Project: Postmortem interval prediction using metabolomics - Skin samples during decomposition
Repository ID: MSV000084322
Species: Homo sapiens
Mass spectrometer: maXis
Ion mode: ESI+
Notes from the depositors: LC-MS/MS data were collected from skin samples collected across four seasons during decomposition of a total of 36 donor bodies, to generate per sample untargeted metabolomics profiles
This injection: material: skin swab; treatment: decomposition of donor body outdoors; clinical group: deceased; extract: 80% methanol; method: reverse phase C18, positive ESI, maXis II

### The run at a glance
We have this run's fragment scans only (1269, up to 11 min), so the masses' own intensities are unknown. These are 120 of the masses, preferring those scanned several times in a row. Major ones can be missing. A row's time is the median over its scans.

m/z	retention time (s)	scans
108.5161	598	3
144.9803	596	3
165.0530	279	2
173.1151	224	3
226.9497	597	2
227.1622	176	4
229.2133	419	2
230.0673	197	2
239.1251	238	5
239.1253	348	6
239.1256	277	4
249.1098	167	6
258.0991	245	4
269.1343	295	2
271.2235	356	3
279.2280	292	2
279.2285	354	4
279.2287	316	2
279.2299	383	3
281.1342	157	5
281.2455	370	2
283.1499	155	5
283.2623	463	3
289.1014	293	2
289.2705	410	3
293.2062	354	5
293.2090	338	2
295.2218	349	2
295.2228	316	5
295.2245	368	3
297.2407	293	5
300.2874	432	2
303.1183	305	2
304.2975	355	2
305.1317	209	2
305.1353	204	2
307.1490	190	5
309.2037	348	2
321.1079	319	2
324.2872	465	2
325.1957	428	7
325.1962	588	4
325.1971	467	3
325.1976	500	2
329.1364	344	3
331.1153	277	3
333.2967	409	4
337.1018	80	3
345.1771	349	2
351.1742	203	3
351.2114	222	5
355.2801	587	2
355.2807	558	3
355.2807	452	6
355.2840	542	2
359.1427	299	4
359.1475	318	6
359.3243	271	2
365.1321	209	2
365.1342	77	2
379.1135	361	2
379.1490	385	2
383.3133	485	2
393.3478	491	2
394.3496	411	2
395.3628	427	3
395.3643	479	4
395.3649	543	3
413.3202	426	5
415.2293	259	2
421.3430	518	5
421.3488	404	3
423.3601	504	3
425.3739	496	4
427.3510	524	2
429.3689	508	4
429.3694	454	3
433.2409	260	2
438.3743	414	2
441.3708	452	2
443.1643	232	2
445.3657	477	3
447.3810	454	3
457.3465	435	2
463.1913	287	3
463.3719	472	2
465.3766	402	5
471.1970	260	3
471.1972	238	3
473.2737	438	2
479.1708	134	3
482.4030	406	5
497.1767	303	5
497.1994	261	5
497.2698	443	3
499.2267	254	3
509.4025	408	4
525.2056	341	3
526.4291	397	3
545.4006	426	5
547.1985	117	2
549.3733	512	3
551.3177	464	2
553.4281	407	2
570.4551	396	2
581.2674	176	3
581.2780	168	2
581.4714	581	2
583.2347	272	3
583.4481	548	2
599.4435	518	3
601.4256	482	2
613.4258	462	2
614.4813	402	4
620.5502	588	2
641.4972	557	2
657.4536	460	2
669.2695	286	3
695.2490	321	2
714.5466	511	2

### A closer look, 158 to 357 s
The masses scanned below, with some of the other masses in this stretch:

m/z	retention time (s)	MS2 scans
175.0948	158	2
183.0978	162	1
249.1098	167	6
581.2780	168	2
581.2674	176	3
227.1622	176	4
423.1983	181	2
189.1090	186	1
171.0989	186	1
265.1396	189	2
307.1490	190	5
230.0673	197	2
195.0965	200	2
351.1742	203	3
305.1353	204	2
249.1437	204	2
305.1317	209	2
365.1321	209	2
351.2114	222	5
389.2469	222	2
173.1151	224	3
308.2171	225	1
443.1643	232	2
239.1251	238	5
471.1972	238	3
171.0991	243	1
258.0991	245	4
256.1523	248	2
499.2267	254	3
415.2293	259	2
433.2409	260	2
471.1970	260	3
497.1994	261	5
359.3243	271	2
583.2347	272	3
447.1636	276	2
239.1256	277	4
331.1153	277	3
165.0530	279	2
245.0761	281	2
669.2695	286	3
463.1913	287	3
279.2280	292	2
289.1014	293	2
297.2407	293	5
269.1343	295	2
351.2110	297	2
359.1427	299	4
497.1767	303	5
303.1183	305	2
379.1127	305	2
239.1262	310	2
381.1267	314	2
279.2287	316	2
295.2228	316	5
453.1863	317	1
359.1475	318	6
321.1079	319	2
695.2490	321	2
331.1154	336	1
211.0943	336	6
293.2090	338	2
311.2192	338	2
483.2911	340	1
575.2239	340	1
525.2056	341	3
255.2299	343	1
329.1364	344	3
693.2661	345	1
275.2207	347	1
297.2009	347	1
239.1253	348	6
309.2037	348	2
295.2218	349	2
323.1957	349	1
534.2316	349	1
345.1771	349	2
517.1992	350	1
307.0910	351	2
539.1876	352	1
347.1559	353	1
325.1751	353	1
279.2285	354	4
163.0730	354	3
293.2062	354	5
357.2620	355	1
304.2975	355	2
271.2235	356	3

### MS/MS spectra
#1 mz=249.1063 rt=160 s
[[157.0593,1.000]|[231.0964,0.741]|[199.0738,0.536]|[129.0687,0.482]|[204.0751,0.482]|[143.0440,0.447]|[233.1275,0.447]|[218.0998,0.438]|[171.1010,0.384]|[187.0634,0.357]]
Mass differences fit H2O to 231.0964. By mass alone: 143.0440 C5H7N2O3+.

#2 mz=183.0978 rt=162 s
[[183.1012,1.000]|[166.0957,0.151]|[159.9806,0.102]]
Ion C8H16NaO3+, likely [M+Na]+ of C8H16O3; structure open. Another ion of the same compound would help confirm this.

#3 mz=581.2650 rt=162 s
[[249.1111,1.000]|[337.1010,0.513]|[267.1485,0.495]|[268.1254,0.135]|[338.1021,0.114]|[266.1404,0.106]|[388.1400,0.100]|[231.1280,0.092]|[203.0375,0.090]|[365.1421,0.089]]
Best ion formula, uncertain: C31H42NaO9+. A better scan would help confirm this.

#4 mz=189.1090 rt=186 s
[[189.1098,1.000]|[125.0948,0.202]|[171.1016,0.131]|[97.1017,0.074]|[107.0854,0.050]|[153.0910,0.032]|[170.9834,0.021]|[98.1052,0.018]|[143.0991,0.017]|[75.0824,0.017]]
Mass differences fit CH2O2 + H2O to 125.0948.

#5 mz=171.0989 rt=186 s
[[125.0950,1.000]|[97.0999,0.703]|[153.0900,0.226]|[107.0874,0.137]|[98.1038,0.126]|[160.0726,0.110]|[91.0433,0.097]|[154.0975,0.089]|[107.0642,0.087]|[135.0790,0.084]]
Mass differences fit H2O to 153.0900, CH2O2 to 125.0950, C2H2O3 to 97.0999. By mass alone: 97.0999 C7H13+. Ranked ion formulas (unconfirmed): C7H16NaO3+ 0.15.

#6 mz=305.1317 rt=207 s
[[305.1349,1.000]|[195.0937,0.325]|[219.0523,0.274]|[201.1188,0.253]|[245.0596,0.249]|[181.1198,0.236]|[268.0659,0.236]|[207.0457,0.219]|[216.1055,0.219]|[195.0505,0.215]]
Best ion formula, uncertain: C15H22NaO5+. Another ion of the same compound would help confirm this. Some main peaks are unassigned, so the spectrum may be mixed.

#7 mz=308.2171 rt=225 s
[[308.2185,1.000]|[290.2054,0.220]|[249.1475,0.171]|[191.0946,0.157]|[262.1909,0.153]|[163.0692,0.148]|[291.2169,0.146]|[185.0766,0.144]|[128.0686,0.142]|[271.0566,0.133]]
Best ion formula, uncertain: C16H31NNaO3+. Another ion of the same compound would help confirm this.

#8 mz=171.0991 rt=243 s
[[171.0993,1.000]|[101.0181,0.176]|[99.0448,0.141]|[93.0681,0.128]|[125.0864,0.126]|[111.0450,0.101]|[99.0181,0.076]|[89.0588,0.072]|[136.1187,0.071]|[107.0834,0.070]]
Mass differences fit CH2O2 + H2O to 107.0834. By mass alone: 89.0588 C4H9O2+.

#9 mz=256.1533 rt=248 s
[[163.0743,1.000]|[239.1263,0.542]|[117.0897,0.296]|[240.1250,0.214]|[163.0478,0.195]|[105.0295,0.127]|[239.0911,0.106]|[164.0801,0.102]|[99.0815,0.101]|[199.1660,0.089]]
The ion is C13H22NO4+. Likely class: Benzene and substituted derivatives.
Peaks: 99.0815: C6H11O+; 117.0897: C6H13O2+; 163.0743: C10H11O2+; 239.1263: C13H19O4+ loss of NH3; 240.1250: C12H18NO4+ loss of CH4

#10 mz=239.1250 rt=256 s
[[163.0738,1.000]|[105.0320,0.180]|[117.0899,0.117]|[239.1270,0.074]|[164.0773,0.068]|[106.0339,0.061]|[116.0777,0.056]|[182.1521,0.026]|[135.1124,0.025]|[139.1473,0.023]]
Ion C13H19O4+, likely [M+H]+ of C13H18O4; structure open. Likely class: Benzene and substituted derivatives.
Peaks: 105.0320: C7H5O+; 117.0899: C6H13O2+; 163.0738: C10H11O2+ loss of C3H8O2; 239.1270: C13H19O4+ (precursor)

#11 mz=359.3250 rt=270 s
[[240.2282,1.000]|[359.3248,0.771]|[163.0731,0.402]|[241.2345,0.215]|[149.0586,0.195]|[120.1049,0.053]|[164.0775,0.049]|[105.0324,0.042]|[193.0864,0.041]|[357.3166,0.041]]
The ion is C20H43N2O3+. A better scan would help confirm this. Some main peaks are unassigned, so the spectrum may be mixed.

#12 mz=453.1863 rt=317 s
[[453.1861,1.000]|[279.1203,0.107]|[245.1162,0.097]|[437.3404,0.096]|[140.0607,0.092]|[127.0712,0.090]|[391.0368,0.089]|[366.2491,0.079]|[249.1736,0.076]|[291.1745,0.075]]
Best ion formula, uncertain: C24H30NaO7+. Another ion of the same compound would help confirm this.

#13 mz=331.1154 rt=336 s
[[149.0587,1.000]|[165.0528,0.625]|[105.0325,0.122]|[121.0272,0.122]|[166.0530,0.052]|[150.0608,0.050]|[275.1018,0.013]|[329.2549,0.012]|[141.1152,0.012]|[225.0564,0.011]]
Ion C18H19O6+, likely [M+H]+ of C18H18O6; structure open. Likely class: Benzene and substituted derivatives.
Structure candidates for C18H18O6 [M+H]+, most likely first: 17% O=C(OCCOCCOC(=O)c1ccc(O)cc1)c1ccccc1 (in silico); 6% O=C(OCCOCCOC(=O)c1ccccc1O)c1ccccc1 (in silico); 77% other
Peaks: 105.0325: C7H5O+; 121.0272: C7H5O2+; 149.0587: C9H9O2+

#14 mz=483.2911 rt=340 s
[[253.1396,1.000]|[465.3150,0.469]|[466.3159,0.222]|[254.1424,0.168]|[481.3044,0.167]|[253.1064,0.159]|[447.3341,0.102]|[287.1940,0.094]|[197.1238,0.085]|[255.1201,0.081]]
Best ion formula, uncertain: C24H44NaO8+. A better scan would help confirm this.
Peaks: 253.1396: C12H22NaO4+

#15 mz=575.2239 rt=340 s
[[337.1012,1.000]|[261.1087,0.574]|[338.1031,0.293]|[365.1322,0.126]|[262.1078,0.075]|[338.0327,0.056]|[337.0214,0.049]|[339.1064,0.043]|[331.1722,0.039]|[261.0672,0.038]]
Best ion formula, uncertain: C31H36NaO9+.
Peaks: 261.1087: C13H18NaO4+; 337.1012: C18H18NaO5+; 365.1322: C20H22NaO5+

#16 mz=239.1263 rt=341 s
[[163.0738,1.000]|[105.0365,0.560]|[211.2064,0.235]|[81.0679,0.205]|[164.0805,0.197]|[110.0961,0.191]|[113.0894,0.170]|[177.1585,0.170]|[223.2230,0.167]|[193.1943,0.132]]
The ion is C13H19O4+. A better scan would help confirm this. Some main peaks are unassigned, so the spectrum may be mixed.

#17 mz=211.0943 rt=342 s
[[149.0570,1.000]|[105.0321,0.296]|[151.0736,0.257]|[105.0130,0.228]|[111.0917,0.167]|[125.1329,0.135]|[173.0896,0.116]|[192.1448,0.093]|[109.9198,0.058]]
The ion is C11H15O4+. A better scan would help confirm this. Some main peaks are unassigned, so the spectrum may be mixed.

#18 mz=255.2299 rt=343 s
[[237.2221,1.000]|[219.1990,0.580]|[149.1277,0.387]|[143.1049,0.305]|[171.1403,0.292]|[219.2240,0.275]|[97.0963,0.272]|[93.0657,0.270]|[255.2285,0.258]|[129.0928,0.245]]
Best ion formula, uncertain: C16H31O2+. Some main peaks are unassigned, so the spectrum may be mixed.

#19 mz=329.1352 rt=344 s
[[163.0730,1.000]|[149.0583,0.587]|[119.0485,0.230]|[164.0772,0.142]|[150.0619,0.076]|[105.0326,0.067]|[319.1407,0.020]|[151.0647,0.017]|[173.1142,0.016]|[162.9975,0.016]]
Best ion formula, uncertain: C19H21O5+. A better scan would help confirm this. Some main peaks are unassigned, so the spectrum may be mixed.

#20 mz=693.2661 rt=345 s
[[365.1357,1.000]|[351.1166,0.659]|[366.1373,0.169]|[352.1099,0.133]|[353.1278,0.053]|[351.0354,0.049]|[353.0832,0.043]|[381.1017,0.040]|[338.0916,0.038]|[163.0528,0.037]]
Ranked ion formulas (unconfirmed): C39H42NaO10+ 0.09.

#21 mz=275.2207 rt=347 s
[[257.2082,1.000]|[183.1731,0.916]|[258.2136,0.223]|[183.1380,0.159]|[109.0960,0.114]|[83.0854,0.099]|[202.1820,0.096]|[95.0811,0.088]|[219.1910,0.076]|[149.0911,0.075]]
Best ion formula, uncertain: C15H31O4+. A better scan would help confirm this.

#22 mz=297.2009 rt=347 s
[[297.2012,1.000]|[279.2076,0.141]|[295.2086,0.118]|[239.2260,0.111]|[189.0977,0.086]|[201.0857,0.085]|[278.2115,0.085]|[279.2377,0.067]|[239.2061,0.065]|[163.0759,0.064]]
The ion is C15H30NaO4+. Another ion of the same compound would help confirm this.

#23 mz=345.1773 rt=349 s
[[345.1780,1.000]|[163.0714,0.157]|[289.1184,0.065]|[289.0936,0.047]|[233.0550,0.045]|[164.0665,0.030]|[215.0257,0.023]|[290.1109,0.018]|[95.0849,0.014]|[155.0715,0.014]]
Ion C19H25N2O4+, likely [M+H]+ of C19H24N2O4; structure open. A better scan would help confirm this.
Peaks: 95.0849: C7H11+; 155.0715: C8H11O3+; 163.0714: C5H11N2O4+; 233.0550: C11H9N2O4+; 289.1184: C15H17N2O4+ loss of C4H8; 345.1780: C19H25N2O4+ (precursor)

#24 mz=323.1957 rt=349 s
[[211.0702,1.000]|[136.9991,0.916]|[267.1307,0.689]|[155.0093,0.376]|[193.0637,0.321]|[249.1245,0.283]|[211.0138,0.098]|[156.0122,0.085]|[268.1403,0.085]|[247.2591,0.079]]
Best ion formula, uncertain: C15H32O5P+. Likely class: Organic phosphonic acids and derivatives. A better scan would help confirm this.
Peaks: 136.9991: C3H6O4P+; 155.0093: C3H8O5P+; 193.0637: C7H14O4P+; 249.1245: C11H22O4P+ loss of C4H10O

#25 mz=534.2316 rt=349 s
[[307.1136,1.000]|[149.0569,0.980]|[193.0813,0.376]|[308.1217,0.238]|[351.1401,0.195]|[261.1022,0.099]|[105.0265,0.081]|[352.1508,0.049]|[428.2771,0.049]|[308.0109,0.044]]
Best ion formula, uncertain: C27H36NO10+. Another ion of the same compound would help confirm this. Some main peaks are unassigned, so the spectrum may be mixed.

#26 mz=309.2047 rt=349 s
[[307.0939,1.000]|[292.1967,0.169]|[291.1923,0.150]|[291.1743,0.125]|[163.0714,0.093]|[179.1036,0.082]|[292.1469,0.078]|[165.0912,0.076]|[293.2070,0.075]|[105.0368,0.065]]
Best ion formula, uncertain: C18H29O4+. A better scan would help confirm this. Some main peaks are unassigned, so the spectrum may be mixed.

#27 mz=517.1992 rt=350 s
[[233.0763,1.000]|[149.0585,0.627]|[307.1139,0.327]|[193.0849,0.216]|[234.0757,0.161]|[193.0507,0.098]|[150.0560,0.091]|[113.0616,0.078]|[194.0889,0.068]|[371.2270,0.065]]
Best ion formula, uncertain: C27H33O10+. A better scan would help confirm this. Some main peaks are unassigned, so the spectrum may be mixed.

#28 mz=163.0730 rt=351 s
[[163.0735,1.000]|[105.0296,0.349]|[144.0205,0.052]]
Best ion formula, uncertain: C10H11O2+. A better scan would help confirm this.

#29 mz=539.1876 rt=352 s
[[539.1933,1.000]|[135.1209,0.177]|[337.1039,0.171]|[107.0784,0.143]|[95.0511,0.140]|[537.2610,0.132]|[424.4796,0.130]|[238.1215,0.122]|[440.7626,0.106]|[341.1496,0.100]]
Best ion formula, uncertain: C27H32NaO10+. Another ion of the same compound would help confirm this.

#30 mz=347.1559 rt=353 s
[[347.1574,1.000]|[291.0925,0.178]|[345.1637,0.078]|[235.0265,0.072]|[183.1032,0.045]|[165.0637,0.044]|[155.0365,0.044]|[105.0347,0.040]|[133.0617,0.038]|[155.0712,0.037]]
Best ion formula, uncertain: C14H29NaO6P+. Another ion of the same compound would help confirm this.

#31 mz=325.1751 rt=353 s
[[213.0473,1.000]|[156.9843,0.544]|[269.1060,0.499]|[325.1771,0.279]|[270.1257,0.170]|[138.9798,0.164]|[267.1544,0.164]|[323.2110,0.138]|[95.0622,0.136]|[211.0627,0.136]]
Best ion formula, uncertain: C14H30O6P+. A better scan would help confirm this. Some main peaks are unassigned, so the spectrum may be mixed.

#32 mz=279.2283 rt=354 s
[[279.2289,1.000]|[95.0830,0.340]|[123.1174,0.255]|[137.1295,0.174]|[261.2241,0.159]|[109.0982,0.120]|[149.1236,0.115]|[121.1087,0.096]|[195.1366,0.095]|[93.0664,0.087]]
The ion is C18H31O2+. A better scan would help confirm this.

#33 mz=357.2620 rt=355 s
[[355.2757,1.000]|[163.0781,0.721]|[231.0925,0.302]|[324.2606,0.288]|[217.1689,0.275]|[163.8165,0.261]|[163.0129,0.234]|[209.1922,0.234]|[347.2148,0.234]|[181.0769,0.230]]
Best ion formula, uncertain: C20H37O5+. A better scan would help confirm this. Some main peaks are unassigned, so the spectrum may be mixed.

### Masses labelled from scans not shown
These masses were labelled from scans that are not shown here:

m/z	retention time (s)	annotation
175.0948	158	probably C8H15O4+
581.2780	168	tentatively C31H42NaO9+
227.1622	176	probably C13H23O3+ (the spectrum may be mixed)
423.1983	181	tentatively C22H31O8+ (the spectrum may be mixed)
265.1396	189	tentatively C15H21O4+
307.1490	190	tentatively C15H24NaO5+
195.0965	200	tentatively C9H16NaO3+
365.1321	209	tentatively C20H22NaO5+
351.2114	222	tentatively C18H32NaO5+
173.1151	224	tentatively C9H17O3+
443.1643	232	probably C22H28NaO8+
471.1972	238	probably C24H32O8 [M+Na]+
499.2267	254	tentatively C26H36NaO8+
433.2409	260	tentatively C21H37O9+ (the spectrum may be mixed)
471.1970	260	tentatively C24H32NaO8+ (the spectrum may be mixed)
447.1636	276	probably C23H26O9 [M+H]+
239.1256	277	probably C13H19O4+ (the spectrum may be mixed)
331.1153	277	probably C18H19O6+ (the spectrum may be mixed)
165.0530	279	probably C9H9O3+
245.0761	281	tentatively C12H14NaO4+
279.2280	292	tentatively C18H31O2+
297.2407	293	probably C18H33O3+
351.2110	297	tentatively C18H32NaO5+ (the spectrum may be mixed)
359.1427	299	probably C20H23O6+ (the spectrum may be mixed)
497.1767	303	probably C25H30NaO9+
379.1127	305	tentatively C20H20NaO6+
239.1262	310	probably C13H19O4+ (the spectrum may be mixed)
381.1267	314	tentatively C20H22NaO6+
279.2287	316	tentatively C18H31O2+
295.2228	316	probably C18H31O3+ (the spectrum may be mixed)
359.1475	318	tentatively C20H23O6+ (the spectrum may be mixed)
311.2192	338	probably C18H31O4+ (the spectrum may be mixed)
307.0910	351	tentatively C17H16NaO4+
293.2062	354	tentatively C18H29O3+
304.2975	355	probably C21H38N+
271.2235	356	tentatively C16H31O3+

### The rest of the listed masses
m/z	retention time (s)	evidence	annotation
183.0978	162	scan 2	probably C8H16O3 [M+Na]+
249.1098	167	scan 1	unknown
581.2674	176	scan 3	tentatively C31H42NaO9+
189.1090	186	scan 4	unknown
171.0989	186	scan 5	unknown
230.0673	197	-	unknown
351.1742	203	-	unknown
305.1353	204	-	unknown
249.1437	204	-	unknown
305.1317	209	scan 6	tentatively C15H22NaO5+ (the spectrum may be mixed)
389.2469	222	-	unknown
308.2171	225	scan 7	tentatively C16H31NNaO3+
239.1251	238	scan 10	probably C13H18O4 [M+H]+
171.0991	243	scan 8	unknown
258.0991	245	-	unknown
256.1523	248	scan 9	C13H22NO4+
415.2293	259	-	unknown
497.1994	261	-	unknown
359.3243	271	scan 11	probably C20H43N2O3+ (the spectrum may be mixed)
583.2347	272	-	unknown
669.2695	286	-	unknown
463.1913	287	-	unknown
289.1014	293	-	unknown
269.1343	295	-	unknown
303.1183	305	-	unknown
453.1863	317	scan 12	tentatively C24H30NaO7+
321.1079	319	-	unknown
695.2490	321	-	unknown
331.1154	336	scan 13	probably C18H18O6 [M+H]+
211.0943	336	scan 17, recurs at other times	probably C11H15O4+ (the spectrum may be mixed) (perhaps background, or a peak's tail)
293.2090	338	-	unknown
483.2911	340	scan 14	tentatively C24H44NaO8+
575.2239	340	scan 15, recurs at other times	tentatively C31H36NaO9+ (perhaps background, or a peak's tail)
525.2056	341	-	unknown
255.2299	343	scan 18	tentatively C16H31O2+ (the spectrum may be mixed)
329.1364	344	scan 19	tentatively C19H21O5+ (the spectrum may be mixed)
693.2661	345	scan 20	unknown
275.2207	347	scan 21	tentatively C15H31O4+
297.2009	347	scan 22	probably C15H30NaO4+
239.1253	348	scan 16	probably C13H19O4+ (the spectrum may be mixed)
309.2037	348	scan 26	tentatively C18H29O4+ (the spectrum may be mixed)
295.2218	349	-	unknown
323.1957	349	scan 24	tentatively C15H32O5P+
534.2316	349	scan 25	tentatively C27H36NO10+ (the spectrum may be mixed)
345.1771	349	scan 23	probably C19H24N2O4 [M+H]+
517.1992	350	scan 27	tentatively C27H33O10+ (the spectrum may be mixed)
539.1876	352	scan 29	tentatively C27H32NaO10+
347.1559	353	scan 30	tentatively C14H29NaO6P+
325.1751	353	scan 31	tentatively C14H30O6P+ (the spectrum may be mixed)
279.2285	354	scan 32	probably C18H31O2+
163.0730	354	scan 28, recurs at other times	tentatively C10H11O2+ (perhaps background, or a peak's tail)
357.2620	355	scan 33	tentatively C20H37O5+ (the spectrum may be mixed)